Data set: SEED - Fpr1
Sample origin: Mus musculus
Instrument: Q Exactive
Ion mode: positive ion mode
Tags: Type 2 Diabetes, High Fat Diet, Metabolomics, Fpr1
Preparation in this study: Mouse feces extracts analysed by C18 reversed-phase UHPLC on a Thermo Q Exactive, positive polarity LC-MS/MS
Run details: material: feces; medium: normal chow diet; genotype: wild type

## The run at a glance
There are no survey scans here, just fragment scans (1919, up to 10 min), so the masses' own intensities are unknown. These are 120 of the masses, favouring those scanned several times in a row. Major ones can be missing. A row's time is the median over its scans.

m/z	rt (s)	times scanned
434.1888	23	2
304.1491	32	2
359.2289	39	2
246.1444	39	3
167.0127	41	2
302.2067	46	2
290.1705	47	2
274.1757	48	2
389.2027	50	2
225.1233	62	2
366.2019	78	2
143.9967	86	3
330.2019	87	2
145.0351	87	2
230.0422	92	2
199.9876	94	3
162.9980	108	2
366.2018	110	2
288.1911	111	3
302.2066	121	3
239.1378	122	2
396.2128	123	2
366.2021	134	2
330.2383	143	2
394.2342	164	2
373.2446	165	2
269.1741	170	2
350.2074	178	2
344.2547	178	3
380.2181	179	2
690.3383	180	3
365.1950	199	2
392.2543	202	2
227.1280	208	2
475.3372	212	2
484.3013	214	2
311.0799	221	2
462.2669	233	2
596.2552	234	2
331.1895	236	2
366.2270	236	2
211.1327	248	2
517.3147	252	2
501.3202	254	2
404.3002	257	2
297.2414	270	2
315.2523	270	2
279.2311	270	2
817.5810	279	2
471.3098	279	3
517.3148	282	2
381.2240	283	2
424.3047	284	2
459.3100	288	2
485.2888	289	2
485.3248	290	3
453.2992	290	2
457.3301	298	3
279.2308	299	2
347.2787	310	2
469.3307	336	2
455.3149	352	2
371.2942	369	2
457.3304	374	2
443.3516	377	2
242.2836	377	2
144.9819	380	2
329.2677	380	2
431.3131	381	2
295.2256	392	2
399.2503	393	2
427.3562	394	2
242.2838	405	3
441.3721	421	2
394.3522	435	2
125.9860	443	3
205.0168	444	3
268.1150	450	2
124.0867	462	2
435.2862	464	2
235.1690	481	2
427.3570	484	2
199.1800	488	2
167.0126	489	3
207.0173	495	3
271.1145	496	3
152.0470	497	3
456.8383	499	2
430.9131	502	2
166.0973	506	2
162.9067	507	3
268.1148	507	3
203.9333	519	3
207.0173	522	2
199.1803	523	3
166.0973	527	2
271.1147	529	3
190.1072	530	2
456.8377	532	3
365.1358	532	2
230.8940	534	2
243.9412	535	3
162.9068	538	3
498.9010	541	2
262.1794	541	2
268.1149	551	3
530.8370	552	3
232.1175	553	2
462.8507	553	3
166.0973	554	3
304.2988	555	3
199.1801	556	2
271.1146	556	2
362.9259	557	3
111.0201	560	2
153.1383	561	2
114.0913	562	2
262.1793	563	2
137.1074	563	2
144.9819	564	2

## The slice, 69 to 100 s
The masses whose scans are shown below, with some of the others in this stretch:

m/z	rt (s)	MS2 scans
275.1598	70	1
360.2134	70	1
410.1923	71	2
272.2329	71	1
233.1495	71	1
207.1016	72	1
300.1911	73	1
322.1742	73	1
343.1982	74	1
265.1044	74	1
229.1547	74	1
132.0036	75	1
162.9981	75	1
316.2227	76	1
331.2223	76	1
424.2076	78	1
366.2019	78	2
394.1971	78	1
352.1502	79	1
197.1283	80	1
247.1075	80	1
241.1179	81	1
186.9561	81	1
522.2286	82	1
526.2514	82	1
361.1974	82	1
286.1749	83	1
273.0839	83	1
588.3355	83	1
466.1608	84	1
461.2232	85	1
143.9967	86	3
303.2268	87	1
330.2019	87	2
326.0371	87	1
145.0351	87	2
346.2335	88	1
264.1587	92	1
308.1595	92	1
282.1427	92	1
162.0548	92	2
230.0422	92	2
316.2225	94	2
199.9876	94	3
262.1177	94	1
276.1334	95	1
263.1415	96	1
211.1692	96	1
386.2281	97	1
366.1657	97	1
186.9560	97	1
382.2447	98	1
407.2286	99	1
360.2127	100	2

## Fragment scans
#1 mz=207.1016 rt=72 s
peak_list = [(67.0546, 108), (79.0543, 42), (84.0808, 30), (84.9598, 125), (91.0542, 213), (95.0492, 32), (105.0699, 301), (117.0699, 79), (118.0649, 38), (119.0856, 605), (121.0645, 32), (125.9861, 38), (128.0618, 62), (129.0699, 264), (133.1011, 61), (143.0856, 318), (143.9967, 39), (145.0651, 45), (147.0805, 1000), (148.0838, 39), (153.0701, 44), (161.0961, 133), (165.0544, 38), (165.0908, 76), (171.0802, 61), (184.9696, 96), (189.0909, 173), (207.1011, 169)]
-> The ion is C12H15O3+. Estimated probability 1.00.
Structure candidates for C12H14O3 [M+H]+, most likely first: CC(=O)C=CC=CC=CC1CCC(=O)O1 (in silico), p=0.06 | 1,5,5a,6,7,8a,9,9a-octahydroazuleno[6,7-b]furan-2,8-dione, O=C1CC2CC3C(=O)CCC3CC=C2O1, p=0.06 | other, p=0.88
Fragment ions: m/z 207.1011 C12H15O3+ (precursor) | m/z 189.0909 C12H13O2+ | m/z 171.0802 C12H11O+ | m/z 165.0908 C10H13O2+ | m/z 161.0961 C11H13O+ | m/z 153.0701 C12H9+ | m/z 147.0805 C10H11O+ | m/z 145.0651 C10H9O+ | m/z 143.0856 C11H11+ | m/z 133.1011 C10H13+ | m/z 129.0699 C10H9+ | m/z 119.0856 C9H11+ | m/z 117.0699 C9H9+ | m/z 105.0699 C8H9+ | m/z 91.0542 C7H7+ | m/z 79.0543 C6H7+ | m/z 67.0546 C5H7+

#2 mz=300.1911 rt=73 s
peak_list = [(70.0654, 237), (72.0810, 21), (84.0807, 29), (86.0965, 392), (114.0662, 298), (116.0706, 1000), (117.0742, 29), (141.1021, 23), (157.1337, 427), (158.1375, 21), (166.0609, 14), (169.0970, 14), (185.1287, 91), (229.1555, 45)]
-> C14H26N3O4+; most likely C14H25N3O4 as [M+H]+. No structure assigned. Estimated probability 1.00.
Structure candidates for C14H25N3O4 [M+H]+, most likely first: Ala-Ile-Pro, CCC(C)C(NC(=O)C(C)N)C(=O)N1CCCC1C(=O)O, p=0.34 | Ala-Leu-Pro, CC(C)CC(NC(=O)C(C)N)C(=O)N1CCCC1C(=O)O, p=0.09 | Leu-Ala-Pro, CC(C)CC(N)C(=O)NC(C)C(=O)N1CCCC1C(=O)O, p=0.04 | other, p=0.53
Fragment ions: m/z 229.1555 C11H21N2O3+ | m/z 185.1287 C9H17N2O2+ | m/z 157.1337 C8H17N2O+ | m/z 116.0706 C5H10NO2+ | m/z 114.0662 C4H8N3O+ | m/z 86.0965 C5H12N+ | m/z 70.0654 C4H8N+

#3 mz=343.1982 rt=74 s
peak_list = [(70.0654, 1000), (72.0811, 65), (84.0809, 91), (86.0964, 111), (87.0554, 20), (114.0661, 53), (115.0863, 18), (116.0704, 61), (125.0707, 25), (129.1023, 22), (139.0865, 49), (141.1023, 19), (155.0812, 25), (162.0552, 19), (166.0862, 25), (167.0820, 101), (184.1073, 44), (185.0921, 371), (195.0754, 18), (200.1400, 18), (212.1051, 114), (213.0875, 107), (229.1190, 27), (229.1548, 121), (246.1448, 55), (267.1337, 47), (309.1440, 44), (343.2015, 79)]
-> C15H27N4O5+; most likely C15H26N4O5 as [M+H]+. No structure assigned. Estimated probability 0.95.
Fragment ions: m/z 343.2015 C15H27N4O5+ (precursor) | m/z 267.1337 C13H19N2O4+ | m/z 246.1448 C10H20N3O4+ | m/z 229.1548 C11H21N2O3+ | m/z 213.0875 C9H13N2O4+ | m/z 185.0921 C8H13N2O3+ | m/z 184.1073 C8H14N3O2+ | m/z 167.0820 C8H11N2O2+ | m/z 139.0865 C7H11N2O+ | m/z 116.0704 C5H10NO2+ | m/z 114.0661 C4H8N3O+ | m/z 86.0964 C5H12N+ | m/z 84.0809 C5H10N+ | m/z 72.0811 C4H10N+ | m/z 70.0654 C4H8N+

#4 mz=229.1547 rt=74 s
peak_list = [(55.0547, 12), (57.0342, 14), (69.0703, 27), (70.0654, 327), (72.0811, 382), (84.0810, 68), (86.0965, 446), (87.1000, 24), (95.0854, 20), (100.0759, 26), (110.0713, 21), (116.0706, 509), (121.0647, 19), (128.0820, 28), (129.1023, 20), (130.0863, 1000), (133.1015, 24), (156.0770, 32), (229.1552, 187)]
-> The ion is C11H21N2O3+. Estimated probability 1.00.
Fragment ions: m/z 229.1552 C11H21N2O3+ (precursor) | m/z 130.0863 C6H12NO2+ | m/z 116.0706 C5H10NO2+ | m/z 86.0965 C5H12N+ | m/z 84.0810 C5H10N+ | m/z 72.0811 C4H10N+ | m/z 70.0654 C4H8N+

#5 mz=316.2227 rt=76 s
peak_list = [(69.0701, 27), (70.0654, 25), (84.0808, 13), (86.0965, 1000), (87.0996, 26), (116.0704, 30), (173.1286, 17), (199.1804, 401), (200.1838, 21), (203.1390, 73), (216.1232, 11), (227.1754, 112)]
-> C15H30N3O4+; most likely C15H29N3O4 as [M+H]+. No structure assigned. Estimated probability 1.00.
Structure candidates for C15H29N3O4 [M+H]+, most likely first: Ile-Ile-Ala, CCC(C)C(N)C(=O)NC(C(=O)NC(C)C(=O)O)C(C)CC, p=0.09 | Leu-Leu-Ala, CC(C)CC(N)C(=O)NC(CC(C)C)C(=O)NC(C)C(=O)O, p=0.06 | Ile-Leu-Ala, CCC(C)C(N)C(=O)NC(CC(C)C)C(=O)NC(C)C(=O)O, p=0.06 | Leu-Ile-Ala, CCC(C)C(NC(=O)C(N)CC(C)C)C(=O)NC(C)C(=O)O, p=0.05 | other, p=0.74
Fragment ions: m/z 227.1754 C12H23N2O2+ | m/z 203.1390 C9H19N2O3+ | m/z 199.1804 C11H23N2O+ | m/z 86.0965 C5H12N+

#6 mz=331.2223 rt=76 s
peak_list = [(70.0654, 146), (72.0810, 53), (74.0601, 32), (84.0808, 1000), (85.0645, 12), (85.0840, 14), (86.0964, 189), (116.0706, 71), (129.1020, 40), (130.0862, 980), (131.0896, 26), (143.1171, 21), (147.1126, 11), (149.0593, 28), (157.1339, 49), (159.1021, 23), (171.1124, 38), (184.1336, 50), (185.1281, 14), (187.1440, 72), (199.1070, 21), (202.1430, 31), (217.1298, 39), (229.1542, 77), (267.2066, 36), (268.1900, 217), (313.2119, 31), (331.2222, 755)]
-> Level 3: related to the [M+H]+ ion of Lys-C8:0, CCCCCCCC(=O)NC(CCCCN)C(=O)O, with +C2H2O2 (+58.0055 Da). Likely C16H30N2O5, observed as [M+H]+. The link is tentative.
Fragment ions: m/z 331.2222 C16H31N2O5+ (precursor) | m/z 313.2119 C16H29N2O4+ | m/z 268.1900 C15H26NO3+ | m/z 202.1430 C10H20NO3+ | m/z 184.1336 C10H18NO2+ | m/z 147.1126 C6H15N2O2+ | m/z 130.0862 C6H12NO2+ | m/z 129.1020 C6H13N2O+ | m/z 116.0706 C5H10NO2+ | m/z 86.0964 C5H12N+ | m/z 84.0808 C5H10N+ | m/z 72.0810 C4H10N+ | m/z 70.0654 C4H8N+

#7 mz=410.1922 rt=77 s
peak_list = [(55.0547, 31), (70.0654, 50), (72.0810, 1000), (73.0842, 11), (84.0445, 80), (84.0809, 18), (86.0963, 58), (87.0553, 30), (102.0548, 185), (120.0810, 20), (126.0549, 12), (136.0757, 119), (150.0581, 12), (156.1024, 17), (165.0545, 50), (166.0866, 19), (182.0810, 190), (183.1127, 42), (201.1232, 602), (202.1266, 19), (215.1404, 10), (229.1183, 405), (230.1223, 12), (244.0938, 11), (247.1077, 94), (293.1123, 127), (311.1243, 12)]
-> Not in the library, but it fragments like Glu-Val-Phe (CC(C)C(NC(=O)C(N)CCC(=O)O)C(=O)NC(Cc1ccccc1)C(=O)O) offset by +15.9949 = +O. So [M+H]+ of C19H27N3O7. The scaffold is a hypothesis.
Fragment ions: m/z 229.1183 C10H17N2O4+ | m/z 201.1232 C9H17N2O3+ | m/z 183.1127 C9H15N2O2+ | m/z 182.0810 C9H12NO3+ | m/z 166.0866 C9H12NO2+ | m/z 165.0545 C9H9O3+ | m/z 156.1024 C8H14NO2+ | m/z 136.0757 C8H10NO+ | m/z 120.0810 C8H10N+ | m/z 102.0548 C4H8NO2+ | m/z 87.0553 C3H7N2O+ | m/z 86.0963 C5H12N+ | m/z 84.0809 C5H10N+ | m/z 84.0445 C4H6NO+ | m/z 72.0810 C4H10N+ | m/z 70.0654 C4H8N+ | m/z 55.0547 C4H7+

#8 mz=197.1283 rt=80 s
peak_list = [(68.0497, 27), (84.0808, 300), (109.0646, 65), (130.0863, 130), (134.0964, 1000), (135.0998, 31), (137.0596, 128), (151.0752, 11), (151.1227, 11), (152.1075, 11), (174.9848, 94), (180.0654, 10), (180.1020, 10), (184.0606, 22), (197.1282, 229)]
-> The ion is C10H17N2O2+. Estimated probability 0.99. Likely class: Carboxylic acids and derivatives.
Fragment ions: m/z 197.1282 C10H17N2O2+ (precursor) | m/z 137.0596 C8H9O2+ | m/z 134.0964 C9H12N+ | m/z 130.0863 C6H12NO2+ | m/z 109.0646 C7H9O+ | m/z 84.0808 C5H10N+

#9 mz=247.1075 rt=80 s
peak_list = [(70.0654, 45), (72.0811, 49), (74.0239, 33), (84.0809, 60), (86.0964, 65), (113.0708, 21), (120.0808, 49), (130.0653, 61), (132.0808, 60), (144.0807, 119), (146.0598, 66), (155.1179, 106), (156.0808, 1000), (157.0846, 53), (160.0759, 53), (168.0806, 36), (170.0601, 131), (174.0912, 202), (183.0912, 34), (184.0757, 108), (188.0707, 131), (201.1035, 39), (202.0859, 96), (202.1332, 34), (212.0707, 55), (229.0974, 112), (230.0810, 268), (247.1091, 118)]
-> C13H15N2O3+; most likely C13H14N2O3 as [M+H]+. No structure assigned. Estimated probability 0.95.
Structure candidates for C13H14N2O3 [M+H]+, most likely first: O=C(O)C1Cc2c([nH]c3ccccc23)C(CO)N1, p=0.43 | 2-amino-5-(1H-indol-3-yl)-4-oxopentanoic acid, NC(CC(=O)Cc1c[nH]c2ccccc12)C(=O)O, p=0.04 | other, p=0.53
Fragment ions: m/z 247.1091 C13H15N2O3+ (precursor) | m/z 230.0810 C13H12NO3+ | m/z 229.0974 C13H13N2O2+ | m/z 212.0707 C13H10NO2+ | m/z 202.0859 C12H12NO2+ | m/z 188.0707 C11H10NO2+ | m/z 184.0757 C12H10NO+ | m/z 174.0912 C11H12NO+ | m/z 170.0601 C11H8NO+ | m/z 160.0759 C10H10NO+ | m/z 156.0808 C11H10N+ | m/z 146.0598 C9H8NO+ | m/z 144.0807 C10H10N+ | m/z 132.0808 C9H10N+ | m/z 130.0653 C9H8N+ | m/z 120.0808 C8H10N+ | m/z 84.0809 C5H10N+ | m/z 72.0811 C4H10N+ | m/z 70.0654 C4H8N+

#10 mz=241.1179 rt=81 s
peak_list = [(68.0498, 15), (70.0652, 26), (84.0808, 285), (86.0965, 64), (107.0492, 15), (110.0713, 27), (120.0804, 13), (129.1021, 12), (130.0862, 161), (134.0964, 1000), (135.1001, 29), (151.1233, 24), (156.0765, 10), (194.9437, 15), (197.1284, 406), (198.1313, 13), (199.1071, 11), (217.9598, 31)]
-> C11H17N2O4+; most likely C11H16N2O4 as [M+H]+. No structure assigned. Estimated probability 0.91.
Structure candidates for C11H16N2O4 [M+H]+, most likely first: NC(CCCCn1cccc1C(=O)O)C(=O)O (in silico), p=0.12 | other, p=0.88
Fragment ions: m/z 197.1284 C10H17N2O2+ | m/z 134.0964 C9H12N+ | m/z 130.0862 C6H12NO2+ | m/z 86.0965 C5H12N+ | m/z 84.0808 C5H10N+

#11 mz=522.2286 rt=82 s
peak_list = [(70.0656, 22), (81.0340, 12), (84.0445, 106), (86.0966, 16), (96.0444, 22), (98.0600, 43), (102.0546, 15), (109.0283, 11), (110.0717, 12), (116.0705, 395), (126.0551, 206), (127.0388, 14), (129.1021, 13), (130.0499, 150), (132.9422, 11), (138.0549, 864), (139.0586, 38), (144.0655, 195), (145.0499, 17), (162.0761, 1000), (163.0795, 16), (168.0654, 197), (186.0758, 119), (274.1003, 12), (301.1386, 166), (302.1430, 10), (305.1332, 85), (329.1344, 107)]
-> C21H36N3O12+; most likely C21H35N3O12 as [M+H]+. No structure assigned. Estimated probability 0.99.
Structure candidates for C21H35N3O12 [M+H]+, most likely first: COC(=O)CCC(NC(=O)C(C)NC(=O)C(C)OC1C(O)C(CO)OC(OC)C1NC(C)=O)C(=O)O (in silico), p=0.14 | CCOC(=O)C(CCC(=O)O)NC(=O)C(C)NC(=O)C(C)OC1C(O)C(CO)OC(O)C1NC(C)=O, p=0.13 | COC(=O)CCC(NC(=O)C(C)NC(=O)C(C)OC1C(O)C(CO)OC(O)C1NC(C)=O)C(=O)OC, p=0.07 | other, p=0.66
Fragment ions: m/z 329.1344 C14H21N2O7+ | m/z 305.1332 C12H21N2O7+ | m/z 301.1386 C13H21N2O6+ | m/z 186.0758 C8H12NO4+ | m/z 168.0654 C8H10NO3+ | m/z 162.0761 C6H12NO4+ | m/z 144.0655 C6H10NO3+ | m/z 138.0549 C7H8NO2+ | m/z 130.0499 C5H8NO3+ | m/z 126.0551 C6H8NO2+ | m/z 116.0705 C5H10NO2+ | m/z 98.0600 C5H8NO+ | m/z 84.0445 C4H6NO+

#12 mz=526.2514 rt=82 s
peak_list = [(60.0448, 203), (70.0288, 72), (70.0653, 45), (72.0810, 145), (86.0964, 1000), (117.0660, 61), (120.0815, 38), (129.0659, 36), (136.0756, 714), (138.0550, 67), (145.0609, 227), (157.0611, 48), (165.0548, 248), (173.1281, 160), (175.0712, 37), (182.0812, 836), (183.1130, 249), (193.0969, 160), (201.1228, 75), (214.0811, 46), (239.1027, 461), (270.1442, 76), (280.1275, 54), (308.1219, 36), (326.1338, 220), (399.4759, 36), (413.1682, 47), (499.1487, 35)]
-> C23H36N5O9+; most likely C23H35N5O9 as [M+H]+. No structure assigned. Estimated probability 0.94. Likely class: Polypeptides.
Structure candidates for C23H35N5O9 [M+H]+, most likely first: CC(C)CC(N)C(=O)NC(CO)C(=O)NC(CO)C(=O)NCC(=O)NC(Cc1ccc(O)cc1)C(=O)O (in silico), p=0.21 | other, p=0.79
Fragment ions: m/z 326.1338 C14H20N3O6+ | m/z 270.1442 C12H20N3O4+ | m/z 239.1027 C11H15N2O4+ | m/z 214.0811 C8H12N3O4+ | m/z 201.1228 C9H17N2O3+ | m/z 193.0969 C10H13N2O2+ | m/z 183.1130 C9H15N2O2+ | m/z 182.0812 C9H12NO3+ | m/z 173.1281 C8H17N2O2+ | m/z 165.0548 C9H9O3+ | m/z 157.0611 C6H9N2O3+ | m/z 145.0609 C5H9N2O3+ | m/z 138.0550 C7H8NO2+ | m/z 136.0756 C8H10NO+ | m/z 117.0660 C4H9N2O2+ | m/z 86.0964 C5H12N+ | m/z 72.0810 C4H10N+ | m/z 70.0653 C4H8N+ | m/z 70.0288 C3H4NO+ | m/z 60.0448 C2H6NO+

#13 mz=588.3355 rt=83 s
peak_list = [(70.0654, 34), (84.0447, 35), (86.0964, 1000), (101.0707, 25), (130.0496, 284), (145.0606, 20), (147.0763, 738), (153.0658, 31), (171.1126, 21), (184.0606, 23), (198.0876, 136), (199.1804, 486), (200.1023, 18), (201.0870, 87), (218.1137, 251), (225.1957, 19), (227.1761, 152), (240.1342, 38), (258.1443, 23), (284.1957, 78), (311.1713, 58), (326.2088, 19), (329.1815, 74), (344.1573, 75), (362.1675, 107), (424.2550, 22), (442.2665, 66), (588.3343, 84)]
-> C25H46N7O9+; most likely C25H45N7O9 as [M+H]+. No structure assigned. Estimated probability 0.91.
Fragment ions: m/z 588.3343 C25H46N7O9+ (precursor) | m/z 442.2665 C20H36N5O6+ | m/z 362.1675 C13H24N5O7+ | m/z 344.1573 C13H22N5O6+ | m/z 284.1957 C14H26N3O3+ | m/z 227.1761 C12H23N2O2+ | m/z 201.0870 C8H13N2O4+ | m/z 199.1804 C11H23N2O+ | m/z 198.0876 C8H12N3O3+ | m/z 147.0763 C5H11N2O3+ | m/z 130.0496 C5H8NO3+ | m/z 86.0964 C5H12N+

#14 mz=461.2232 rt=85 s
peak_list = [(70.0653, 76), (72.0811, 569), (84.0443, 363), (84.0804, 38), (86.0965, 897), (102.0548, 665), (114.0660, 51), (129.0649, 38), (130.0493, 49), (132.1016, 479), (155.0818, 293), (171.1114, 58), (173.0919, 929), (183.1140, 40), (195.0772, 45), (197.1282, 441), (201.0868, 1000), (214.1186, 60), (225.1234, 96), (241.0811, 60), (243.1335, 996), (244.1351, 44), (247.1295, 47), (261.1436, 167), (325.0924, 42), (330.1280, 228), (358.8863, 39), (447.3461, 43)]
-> C19H33N4O9+; most likely C19H32N4O9 as [M+H]+. No structure assigned. Estimated probability 0.99.
Fragment ions: m/z 330.1280 C13H20N3O7+ | m/z 261.1436 C11H21N2O5+ | m/z 247.1295 C10H19N2O5+ | m/z 243.1335 C11H19N2O4+ | m/z 241.0811 C10H13N2O5+ | m/z 225.1234 C11H17N2O3+ | m/z 214.1186 C9H16N3O3+ | m/z 201.0868 C8H13N2O4+ | m/z 197.1282 C10H17N2O2+ | m/z 195.0772 C9H11N2O3+ | m/z 173.0919 C7H13N2O3+ | m/z 155.0818 C7H11N2O2+ | m/z 132.1016 C6H14NO2+ | m/z 130.0493 C5H8NO3+ | m/z 114.0660 C4H8N3O+ | m/z 102.0548 C4H8NO2+ | m/z 86.0965 C5H12N+ | m/z 84.0443 C4H6NO+ | m/z 72.0811 C4H10N+ | m/z 70.0653 C4H8N+

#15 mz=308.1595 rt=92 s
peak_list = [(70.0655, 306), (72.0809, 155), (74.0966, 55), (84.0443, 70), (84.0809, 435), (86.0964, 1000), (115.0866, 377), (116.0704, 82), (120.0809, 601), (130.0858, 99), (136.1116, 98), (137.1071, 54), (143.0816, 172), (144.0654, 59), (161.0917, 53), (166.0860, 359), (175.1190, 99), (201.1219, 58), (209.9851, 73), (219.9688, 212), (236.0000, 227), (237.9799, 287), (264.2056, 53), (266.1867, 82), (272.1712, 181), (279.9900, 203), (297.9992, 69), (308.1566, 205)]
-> C15H22N3O4+; most likely C15H21N3O4 as [M+H]+. No structure assigned. Estimated probability 0.90.
Fragment ions: m/z 166.0860 C9H12NO2+ | m/z 161.0917 C6H13N2O3+ | m/z 144.0654 C6H10NO3+ | m/z 143.0816 C6H11N2O2+ | m/z 137.1071 C8H13N2+ | m/z 136.1116 C9H14N+ | m/z 130.0858 C6H12NO2+ | m/z 120.0809 C8H10N+ | m/z 116.0704 C5H10NO2+ | m/z 115.0866 C5H11N2O+ | m/z 86.0964 C5H12N+ | m/z 84.0809 C5H10N+ | m/z 84.0443 C4H6NO+ | m/z 74.0966 C4H12N+ | m/z 72.0809 C4H10N+ | m/z 70.0655 C4H8N+

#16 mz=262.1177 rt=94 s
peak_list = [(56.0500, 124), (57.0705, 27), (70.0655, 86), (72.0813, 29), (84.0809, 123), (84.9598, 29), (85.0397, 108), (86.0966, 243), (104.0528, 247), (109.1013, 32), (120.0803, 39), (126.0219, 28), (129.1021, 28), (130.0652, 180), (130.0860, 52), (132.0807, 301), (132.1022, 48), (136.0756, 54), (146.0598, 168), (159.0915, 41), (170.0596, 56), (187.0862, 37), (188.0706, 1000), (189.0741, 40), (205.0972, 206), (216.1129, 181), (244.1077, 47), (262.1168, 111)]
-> [M+H]+ of C13H15N3O3; probably Glycyl-tryptophan, NCC(=O)NC(Cc1c[nH]c2ccccc12)C(=O)O or a near isomer. Estimated probability 0.73.
Fragment ions: m/z 262.1168 C13H16N3O3+ (precursor) | m/z 244.1077 C13H14N3O2+ | m/z 216.1129 C12H14N3O+ | m/z 205.0972 C11H13N2O2+ | m/z 188.0706 C11H10NO2+ | m/z 170.0596 C11H8NO+ | m/z 159.0915 C10H11N2+ | m/z 146.0598 C9H8NO+ | m/z 136.0756 C8H10NO+ | m/z 132.0807 C9H10N+ | m/z 130.0860 C6H12NO2+ | m/z 130.0652 C9H8N+ | m/z 86.0966 C5H12N+ | m/z 85.0397 C3H5N2O+ | m/z 84.0809 C5H10N+ | m/z 70.0655 C4H8N+ | m/z 56.0500 C3H6N+

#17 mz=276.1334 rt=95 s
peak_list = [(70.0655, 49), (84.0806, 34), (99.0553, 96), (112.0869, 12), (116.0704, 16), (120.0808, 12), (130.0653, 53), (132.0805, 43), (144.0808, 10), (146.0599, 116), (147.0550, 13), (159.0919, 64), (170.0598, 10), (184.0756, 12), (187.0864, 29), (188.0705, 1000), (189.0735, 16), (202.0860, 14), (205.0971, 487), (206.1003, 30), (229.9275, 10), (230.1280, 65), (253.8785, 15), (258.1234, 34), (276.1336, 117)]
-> [M+H]+ of C14H17N3O3; probably Alanyl-tryptophan, CC(N)C(=O)NC(Cc1c[nH]c2ccccc12)C(=O)O or a near isomer. Estimated probability 0.74. Likely class: Carboxylic acids and derivatives.
Fragment ions: m/z 276.1336 C14H18N3O3+ (precursor) | m/z 230.1280 C13H16N3O+ | m/z 205.0971 C11H13N2O2+ | m/z 188.0705 C11H10NO2+ | m/z 159.0919 C10H11N2+ | m/z 146.0599 C9H8NO+ | m/z 132.0805 C9H10N+ | m/z 130.0653 C9H8N+ | m/z 99.0553 C4H7N2O+ | m/z 70.0655 C4H8N+

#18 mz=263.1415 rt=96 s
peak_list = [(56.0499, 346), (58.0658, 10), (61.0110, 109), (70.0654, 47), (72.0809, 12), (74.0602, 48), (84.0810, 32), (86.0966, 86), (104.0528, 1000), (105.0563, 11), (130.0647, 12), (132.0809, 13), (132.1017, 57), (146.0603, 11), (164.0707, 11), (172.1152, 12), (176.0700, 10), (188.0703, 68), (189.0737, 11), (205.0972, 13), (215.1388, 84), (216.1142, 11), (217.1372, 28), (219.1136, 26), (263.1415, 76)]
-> C11H23N2O3S+; most likely C11H22N2O3S as [M+H]+. No structure assigned. Estimated probability 0.99.
Fragment ions: m/z 263.1415 C11H23N2O3S+ (precursor) | m/z 215.1388 C10H19N2O3+ | m/z 132.1017 C6H14NO2+ | m/z 104.0528 C4H10NS+ | m/z 86.0966 C5H12N+ | m/z 74.0602 C3H8NO+ | m/z 70.0654 C4H8N+ | m/z 61.0110 C2H5S+ | m/z 56.0499 C3H6N+

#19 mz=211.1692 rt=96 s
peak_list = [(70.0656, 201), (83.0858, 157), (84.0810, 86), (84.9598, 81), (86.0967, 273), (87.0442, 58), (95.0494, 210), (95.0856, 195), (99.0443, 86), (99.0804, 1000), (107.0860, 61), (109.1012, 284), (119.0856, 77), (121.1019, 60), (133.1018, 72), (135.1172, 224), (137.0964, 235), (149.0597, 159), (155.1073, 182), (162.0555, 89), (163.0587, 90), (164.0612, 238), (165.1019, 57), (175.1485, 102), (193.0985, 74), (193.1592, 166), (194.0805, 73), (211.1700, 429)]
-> Mass differences fit H2O to 193.1592, 2 H2O to 175.1485, C4H8 to 155.1073. Small ions: 155.1073 C9H15O2+, 137.0964 C9H13O+, 135.1172 C10H15+, 121.1019 C9H13+, 109.1012 C8H13+, 107.0860 C8H11+, 99.0443 C5H7O2+, 95.0856 C7H11+, 95.0494 C6H7O+, 87.0442 C4H7O2+, 83.0858 C6H11+.

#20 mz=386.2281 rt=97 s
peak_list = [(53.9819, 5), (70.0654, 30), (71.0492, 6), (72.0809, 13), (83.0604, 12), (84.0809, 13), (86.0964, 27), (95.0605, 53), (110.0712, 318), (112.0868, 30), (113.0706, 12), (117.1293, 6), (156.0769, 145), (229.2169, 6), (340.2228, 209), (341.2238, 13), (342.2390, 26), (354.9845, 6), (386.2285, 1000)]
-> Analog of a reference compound (CCCCCC(C)NC(Cc1cnc[nH]1)C(=O)O); mass difference +132.0423, +C5H8O4. That gives C18H31N3O6 ([M+H]+). The scaffold is a hypothesis.
Fragment ions: m/z 386.2285 C18H32N3O6+ (precursor) | m/z 342.2390 C17H32N3O4+ | m/z 340.2228 C17H30N3O4+ | m/z 156.0769 C6H10N3O2+ | m/z 112.0868 C5H10N3+ | m/z 110.0712 C5H8N3+ | m/z 95.0605 C5H7N2+ | m/z 83.0604 C4H7N2+

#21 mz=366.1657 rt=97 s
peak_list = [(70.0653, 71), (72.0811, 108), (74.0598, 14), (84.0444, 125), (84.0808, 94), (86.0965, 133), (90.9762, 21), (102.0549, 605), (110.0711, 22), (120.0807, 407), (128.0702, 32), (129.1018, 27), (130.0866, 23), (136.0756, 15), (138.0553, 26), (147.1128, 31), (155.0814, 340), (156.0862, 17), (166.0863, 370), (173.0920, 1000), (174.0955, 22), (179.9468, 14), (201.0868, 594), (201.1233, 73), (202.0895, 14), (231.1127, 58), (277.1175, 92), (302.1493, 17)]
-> [M+H]+ of C17H23N3O6; a weak lead is Glu-Ala-Phe, CC(NC(=O)C(N)CCC(=O)O)C(=O)NC(Cc1ccccc1)C(=O)O or something close to it. Estimated probability 0.52.
Structure candidates for C17H23N3O6 [M+H]+, most likely first: Glu-Ala-Phe, CC(NC(=O)C(N)CCC(=O)O)C(=O)NC(Cc1ccccc1)C(=O)O, p=0.42 | other, p=0.58
Fragment ions: m/z 277.1175 C14H17N2O4+ | m/z 231.1127 C13H15N2O2+ | m/z 201.1233 C9H17N2O3+ | m/z 201.0868 C8H13N2O4+ | m/z 173.0920 C7H13N2O3+ | m/z 166.0863 C9H12NO2+ | m/z 155.0814 C7H11N2O2+ | m/z 120.0807 C8H10N+ | m/z 102.0549 C4H8NO2+ | m/z 86.0965 C5H12N+ | m/z 84.0808 C5H10N+ | m/z 84.0444 C4H6NO+ | m/z 72.0811 C4H10N+ | m/z 70.0653 C4H8N+

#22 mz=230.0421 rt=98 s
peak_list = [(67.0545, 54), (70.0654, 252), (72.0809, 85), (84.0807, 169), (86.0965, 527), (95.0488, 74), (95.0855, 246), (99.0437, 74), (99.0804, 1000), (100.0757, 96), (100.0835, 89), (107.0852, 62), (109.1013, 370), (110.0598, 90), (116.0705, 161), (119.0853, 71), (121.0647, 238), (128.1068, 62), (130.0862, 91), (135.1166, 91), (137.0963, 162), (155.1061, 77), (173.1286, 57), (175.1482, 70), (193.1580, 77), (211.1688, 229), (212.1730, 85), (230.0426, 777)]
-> Tentative composition C10H9NNaO4+. This ion alone may not settle the call. Much of the strong signal is not assigned to this ion.

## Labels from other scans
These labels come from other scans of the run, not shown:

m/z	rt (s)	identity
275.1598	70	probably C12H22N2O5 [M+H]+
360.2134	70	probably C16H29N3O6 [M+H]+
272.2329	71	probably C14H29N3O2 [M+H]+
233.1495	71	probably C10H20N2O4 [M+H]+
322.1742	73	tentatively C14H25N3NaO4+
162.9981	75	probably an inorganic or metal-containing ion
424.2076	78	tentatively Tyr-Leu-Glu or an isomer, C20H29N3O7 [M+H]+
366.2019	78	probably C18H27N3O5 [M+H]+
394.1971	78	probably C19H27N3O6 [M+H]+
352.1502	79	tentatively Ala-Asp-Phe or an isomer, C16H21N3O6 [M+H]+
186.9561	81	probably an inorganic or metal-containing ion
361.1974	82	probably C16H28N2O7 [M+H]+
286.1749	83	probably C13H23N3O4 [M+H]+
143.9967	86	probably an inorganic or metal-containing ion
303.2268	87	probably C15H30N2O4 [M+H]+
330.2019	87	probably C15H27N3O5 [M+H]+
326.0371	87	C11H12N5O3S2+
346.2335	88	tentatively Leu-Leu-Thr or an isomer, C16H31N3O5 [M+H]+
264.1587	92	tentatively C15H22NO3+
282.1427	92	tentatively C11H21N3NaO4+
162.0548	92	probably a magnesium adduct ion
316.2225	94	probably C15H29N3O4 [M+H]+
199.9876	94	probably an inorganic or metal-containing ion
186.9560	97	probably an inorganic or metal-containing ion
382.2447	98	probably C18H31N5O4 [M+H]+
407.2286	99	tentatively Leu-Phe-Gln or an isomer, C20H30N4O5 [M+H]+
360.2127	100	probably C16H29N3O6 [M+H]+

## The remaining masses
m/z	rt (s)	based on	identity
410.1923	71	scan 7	probably C19H27N3O7 [M+H]+
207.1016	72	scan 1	C12H15O3+
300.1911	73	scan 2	probably C14H25N3O4 [M+H]+
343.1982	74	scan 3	probably C15H26N4O5 [M+H]+
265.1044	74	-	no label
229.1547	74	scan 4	C11H21N2O3+
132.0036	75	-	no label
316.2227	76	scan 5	probably C15H29N3O4 [M+H]+
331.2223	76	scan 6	probably C16H30N2O5 [M+H]+
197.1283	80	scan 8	C10H17N2O2+
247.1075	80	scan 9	probably C13H14N2O3 [M+H]+
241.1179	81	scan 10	probably C11H16N2O4 [M+H]+
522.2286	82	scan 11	probably C21H35N3O12 [M+H]+
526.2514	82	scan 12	probably C23H35N5O9 [M+H]+
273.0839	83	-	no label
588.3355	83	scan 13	probably C25H45N7O9 [M+H]+
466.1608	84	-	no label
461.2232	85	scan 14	probably C19H32N4O9 [M+H]+
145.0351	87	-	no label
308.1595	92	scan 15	probably C15H21N3O4 [M+H]+
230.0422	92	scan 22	tentatively C10H9NNaO4+ (the spectrum may be mixed)
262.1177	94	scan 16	likely Glycyl-tryptophan or an isomer, C13H15N3O3 [M+H]+
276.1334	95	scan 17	likely Alanyl-tryptophan or an isomer, C14H17N3O3 [M+H]+
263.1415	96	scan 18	probably C11H22N2O3S [M+H]+
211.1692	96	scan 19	no label
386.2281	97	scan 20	probably C18H31N3O6 [M+H]+
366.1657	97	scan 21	tentatively Glu-Ala-Phe or an isomer, C17H23N3O6 [M+H]+